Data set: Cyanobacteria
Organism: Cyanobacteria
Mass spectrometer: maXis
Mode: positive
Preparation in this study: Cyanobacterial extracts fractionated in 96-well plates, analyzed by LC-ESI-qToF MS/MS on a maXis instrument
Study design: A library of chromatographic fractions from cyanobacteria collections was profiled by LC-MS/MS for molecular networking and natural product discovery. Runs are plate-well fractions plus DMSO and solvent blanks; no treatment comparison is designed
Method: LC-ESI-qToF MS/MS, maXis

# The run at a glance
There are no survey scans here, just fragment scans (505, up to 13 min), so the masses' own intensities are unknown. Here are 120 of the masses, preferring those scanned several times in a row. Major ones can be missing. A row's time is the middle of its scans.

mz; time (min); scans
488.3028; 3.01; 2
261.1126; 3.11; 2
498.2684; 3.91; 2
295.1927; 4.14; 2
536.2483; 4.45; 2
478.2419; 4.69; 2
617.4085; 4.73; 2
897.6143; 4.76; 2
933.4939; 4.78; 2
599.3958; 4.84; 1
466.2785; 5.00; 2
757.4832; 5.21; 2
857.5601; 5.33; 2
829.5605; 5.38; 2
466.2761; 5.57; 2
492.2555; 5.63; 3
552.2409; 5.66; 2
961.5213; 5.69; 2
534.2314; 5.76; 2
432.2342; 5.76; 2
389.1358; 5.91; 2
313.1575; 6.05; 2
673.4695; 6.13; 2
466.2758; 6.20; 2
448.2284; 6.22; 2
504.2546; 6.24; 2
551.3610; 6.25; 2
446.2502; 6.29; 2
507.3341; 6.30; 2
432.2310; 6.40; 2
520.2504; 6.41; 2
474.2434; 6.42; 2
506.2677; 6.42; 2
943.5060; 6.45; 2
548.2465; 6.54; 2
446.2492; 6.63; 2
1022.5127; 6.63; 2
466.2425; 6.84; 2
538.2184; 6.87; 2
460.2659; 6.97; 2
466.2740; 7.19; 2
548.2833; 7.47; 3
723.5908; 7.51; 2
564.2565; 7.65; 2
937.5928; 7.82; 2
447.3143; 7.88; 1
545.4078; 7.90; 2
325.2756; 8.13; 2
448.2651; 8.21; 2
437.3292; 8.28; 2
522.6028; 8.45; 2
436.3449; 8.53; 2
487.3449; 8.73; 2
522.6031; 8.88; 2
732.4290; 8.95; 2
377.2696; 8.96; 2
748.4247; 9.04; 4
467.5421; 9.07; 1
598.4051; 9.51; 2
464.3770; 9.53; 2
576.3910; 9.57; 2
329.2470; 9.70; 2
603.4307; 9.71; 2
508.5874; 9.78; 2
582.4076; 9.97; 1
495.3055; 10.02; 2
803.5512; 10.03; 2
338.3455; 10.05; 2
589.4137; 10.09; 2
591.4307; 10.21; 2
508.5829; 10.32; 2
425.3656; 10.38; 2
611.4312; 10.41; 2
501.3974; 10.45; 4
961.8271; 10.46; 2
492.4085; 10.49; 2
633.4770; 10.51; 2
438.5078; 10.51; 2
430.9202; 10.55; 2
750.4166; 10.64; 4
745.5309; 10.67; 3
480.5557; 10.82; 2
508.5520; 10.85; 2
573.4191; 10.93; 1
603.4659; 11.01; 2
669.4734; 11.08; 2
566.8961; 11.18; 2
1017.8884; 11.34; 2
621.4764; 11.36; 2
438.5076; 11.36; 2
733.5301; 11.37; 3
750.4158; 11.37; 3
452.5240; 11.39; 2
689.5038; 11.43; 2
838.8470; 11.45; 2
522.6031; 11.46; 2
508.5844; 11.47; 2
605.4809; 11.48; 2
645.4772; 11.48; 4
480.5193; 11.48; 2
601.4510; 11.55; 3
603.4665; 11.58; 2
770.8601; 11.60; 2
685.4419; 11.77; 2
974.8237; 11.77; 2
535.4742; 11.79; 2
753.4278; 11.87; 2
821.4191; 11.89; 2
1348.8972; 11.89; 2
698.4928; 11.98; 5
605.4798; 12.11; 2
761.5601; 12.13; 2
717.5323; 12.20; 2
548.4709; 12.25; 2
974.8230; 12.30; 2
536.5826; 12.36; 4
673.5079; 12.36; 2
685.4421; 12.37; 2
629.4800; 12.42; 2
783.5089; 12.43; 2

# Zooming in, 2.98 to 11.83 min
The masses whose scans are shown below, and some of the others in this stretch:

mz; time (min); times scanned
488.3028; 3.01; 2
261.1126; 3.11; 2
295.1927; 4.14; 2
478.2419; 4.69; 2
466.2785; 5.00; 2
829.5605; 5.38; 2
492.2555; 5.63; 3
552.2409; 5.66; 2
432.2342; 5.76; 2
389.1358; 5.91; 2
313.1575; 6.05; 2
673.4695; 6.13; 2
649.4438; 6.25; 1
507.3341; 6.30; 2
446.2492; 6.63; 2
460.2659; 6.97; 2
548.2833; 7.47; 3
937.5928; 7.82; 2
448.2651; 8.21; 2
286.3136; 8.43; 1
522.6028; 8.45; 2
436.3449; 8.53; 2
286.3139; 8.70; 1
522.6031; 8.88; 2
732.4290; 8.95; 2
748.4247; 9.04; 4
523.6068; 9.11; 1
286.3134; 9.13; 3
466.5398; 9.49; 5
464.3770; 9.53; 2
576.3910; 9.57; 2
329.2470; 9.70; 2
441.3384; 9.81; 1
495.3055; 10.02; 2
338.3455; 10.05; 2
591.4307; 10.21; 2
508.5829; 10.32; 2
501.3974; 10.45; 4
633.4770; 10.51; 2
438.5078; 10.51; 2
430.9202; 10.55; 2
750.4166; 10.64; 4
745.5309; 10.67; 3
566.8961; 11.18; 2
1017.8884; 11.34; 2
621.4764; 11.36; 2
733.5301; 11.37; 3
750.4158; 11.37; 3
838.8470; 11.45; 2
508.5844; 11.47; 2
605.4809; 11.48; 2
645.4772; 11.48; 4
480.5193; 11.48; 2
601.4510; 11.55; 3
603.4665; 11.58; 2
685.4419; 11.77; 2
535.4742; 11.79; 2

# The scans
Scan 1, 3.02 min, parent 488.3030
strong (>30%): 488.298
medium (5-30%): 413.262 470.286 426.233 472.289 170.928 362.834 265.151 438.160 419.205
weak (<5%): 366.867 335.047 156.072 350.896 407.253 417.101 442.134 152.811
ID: Tentative composition C26H43NNaO6+. This scan alone may not settle the call.

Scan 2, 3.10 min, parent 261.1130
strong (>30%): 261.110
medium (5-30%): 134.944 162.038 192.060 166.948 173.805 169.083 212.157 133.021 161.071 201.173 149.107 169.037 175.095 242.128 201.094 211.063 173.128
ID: Tentative composition C13H18NaO4+. This ion alone may not settle the call.

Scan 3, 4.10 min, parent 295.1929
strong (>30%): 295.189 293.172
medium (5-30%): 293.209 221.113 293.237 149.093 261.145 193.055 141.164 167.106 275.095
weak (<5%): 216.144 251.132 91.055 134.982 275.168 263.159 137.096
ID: Tentative composition C17H27O4+. This scan alone may not settle the call.

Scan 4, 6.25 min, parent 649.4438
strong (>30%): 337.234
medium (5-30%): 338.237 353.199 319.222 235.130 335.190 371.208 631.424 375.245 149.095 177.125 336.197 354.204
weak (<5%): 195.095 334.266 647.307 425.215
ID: Tentative composition C34H63O11+. What was isolated is the M+2 isotope of that ion. (p = 0.54)

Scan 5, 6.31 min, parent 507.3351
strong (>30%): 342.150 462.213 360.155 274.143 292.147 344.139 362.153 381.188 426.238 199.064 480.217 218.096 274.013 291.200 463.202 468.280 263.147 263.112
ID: Tentative composition C29H47O7+. This scan alone may not settle the call.

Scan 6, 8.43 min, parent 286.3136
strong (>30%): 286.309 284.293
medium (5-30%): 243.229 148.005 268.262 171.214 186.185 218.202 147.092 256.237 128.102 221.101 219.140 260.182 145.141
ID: Tentative composition C18H40NO+. This scan alone may not settle the call.

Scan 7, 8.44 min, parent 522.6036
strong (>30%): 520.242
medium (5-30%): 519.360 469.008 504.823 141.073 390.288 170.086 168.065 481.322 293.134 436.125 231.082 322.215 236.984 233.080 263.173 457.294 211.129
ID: Tentative composition C36H76N+. This scan alone may not settle the call.

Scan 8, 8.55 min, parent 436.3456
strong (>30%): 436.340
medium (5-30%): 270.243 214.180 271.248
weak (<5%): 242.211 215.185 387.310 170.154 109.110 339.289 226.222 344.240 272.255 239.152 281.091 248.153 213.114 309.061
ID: Tentative composition C26H46NO4+. This scan alone may not settle the call. (p = 0.63).
Peak formulas, by exact mass:
170.154: C10H20NO+
214.180: C12H24NO2+
242.211: C14H28NO2+
270.243: C16H32NO2+
339.289: C21H39O3+ (loss of C5H7NO)
436.340: precursor

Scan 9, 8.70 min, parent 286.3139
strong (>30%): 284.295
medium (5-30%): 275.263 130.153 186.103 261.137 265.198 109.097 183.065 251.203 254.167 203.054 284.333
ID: The ion is C18H40NO+. This scan alone may not settle the call.

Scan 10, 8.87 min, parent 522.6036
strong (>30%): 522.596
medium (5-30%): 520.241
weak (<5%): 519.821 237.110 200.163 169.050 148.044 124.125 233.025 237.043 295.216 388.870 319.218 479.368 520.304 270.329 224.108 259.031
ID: Tentative composition C36H76N+. This scan alone may not settle the call.

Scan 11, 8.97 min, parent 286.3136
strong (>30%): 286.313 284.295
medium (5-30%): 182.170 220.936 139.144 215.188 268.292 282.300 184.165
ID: Tentative composition C18H40NO+. This scan alone may not settle the call.

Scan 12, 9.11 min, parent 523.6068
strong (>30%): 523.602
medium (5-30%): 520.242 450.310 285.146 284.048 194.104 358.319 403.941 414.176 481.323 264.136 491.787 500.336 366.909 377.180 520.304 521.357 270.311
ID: Tentative composition C36H76N+. What was isolated is the M+1 isotope of that ion.

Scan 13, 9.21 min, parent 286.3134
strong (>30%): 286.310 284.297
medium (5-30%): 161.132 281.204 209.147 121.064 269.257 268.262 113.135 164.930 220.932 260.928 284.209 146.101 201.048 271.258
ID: Tentative composition C18H40NO+. This scan alone may not settle the call.

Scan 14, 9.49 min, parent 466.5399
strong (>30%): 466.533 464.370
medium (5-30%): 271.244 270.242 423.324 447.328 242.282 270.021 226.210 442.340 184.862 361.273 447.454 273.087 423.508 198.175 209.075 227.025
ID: Tentative composition C32H68N+. This scan alone may not settle the call.

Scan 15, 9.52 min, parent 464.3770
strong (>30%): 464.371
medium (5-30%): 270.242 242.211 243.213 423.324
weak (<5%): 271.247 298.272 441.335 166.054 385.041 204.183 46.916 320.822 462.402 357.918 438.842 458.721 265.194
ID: Likely formula C26H51NO4 ([M+Na]+, ion C26H51NNaO4+). This ion alone may not settle the call. (p = 0.83).
Peak formulas, by exact mass:
242.211: C14H28NO2+
270.242: C16H32NO2+
298.272: C18H36NO2+
464.371: precursor

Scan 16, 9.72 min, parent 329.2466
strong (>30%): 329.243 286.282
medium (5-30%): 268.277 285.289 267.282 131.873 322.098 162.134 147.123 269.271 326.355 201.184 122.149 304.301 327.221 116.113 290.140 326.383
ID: The ion is C20H34NaO2+. This ion alone may not settle the call.

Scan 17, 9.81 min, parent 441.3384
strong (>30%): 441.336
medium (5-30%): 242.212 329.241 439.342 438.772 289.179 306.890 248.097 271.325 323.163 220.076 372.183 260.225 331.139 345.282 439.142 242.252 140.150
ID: Tentative composition C27H46NaO3+. This ion alone may not settle the call.

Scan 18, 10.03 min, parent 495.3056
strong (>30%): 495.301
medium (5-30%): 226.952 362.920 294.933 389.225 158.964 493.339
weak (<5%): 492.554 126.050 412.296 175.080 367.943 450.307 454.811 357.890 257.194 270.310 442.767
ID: Tentative composition C29H45NaO3P+. This ion alone may not settle the call.

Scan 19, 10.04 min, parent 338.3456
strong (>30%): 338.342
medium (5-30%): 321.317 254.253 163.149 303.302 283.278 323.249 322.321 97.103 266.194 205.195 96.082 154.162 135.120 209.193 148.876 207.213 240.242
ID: The ion is C22H44NO+. This scan alone may not settle the call.

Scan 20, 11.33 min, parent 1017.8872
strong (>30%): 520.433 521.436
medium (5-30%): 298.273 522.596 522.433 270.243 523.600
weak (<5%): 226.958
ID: Tentative composition C67H117O6+. Some main peaks are unassigned, so the spectrum may be mixed.

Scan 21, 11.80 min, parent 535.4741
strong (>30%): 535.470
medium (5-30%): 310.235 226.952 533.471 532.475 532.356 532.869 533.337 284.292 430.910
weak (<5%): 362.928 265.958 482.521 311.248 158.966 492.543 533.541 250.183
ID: Tentative composition C32H64NaO4+. This ion alone may not settle the call.

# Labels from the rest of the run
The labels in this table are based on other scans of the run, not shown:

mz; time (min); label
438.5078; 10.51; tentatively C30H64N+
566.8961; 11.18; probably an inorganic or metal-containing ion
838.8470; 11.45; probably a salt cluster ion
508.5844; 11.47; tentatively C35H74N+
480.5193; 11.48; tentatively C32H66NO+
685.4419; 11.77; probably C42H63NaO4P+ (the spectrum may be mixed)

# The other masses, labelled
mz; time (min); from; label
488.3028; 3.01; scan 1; tentatively C26H43NNaO6+
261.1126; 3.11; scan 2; tentatively C13H18NaO4+
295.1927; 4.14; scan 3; tentatively C17H27O4+
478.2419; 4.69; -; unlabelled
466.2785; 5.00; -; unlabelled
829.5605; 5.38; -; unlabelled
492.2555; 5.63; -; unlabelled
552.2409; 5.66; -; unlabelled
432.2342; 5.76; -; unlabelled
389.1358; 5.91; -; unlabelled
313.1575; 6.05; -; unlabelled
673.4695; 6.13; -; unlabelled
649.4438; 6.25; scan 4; perhaps an isotope peak of C34H63O11+
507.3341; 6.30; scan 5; tentatively C29H47O7+
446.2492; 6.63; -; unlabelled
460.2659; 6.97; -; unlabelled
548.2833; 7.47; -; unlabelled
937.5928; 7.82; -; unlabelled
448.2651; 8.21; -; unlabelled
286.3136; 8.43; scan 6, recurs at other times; tentatively C18H40NO+ (perhaps background, or a peak's tail)
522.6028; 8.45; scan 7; tentatively C36H76N+
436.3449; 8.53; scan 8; tentatively C26H46NO4+
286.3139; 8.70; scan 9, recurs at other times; probably C18H40NO+ (perhaps background, or a peak's tail)
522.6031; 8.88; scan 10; tentatively C36H76N+
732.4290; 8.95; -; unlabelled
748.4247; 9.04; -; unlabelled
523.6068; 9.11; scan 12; perhaps an isotope peak of C36H76N+
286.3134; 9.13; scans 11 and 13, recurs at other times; tentatively C18H40NO+ (perhaps background, or a peak's tail)
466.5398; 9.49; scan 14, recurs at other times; tentatively C32H68N+ (perhaps background, or a peak's tail)
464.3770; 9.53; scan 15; probably C26H51NO4 [M+Na]+
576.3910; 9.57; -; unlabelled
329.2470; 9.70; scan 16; probably C20H34NaO2+
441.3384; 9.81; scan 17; tentatively C27H46NaO3+
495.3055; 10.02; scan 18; tentatively C29H45NaO3P+
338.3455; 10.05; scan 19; probably C22H44NO+
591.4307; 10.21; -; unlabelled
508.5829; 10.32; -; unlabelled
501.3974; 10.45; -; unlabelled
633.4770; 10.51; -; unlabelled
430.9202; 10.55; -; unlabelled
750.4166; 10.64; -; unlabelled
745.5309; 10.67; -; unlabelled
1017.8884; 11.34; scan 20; tentatively C67H117O6+ (the spectrum may be mixed)
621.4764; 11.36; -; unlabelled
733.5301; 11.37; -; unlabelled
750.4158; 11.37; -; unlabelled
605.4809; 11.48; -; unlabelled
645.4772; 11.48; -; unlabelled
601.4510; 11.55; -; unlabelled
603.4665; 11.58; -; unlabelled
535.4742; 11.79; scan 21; tentatively C32H64NaO4+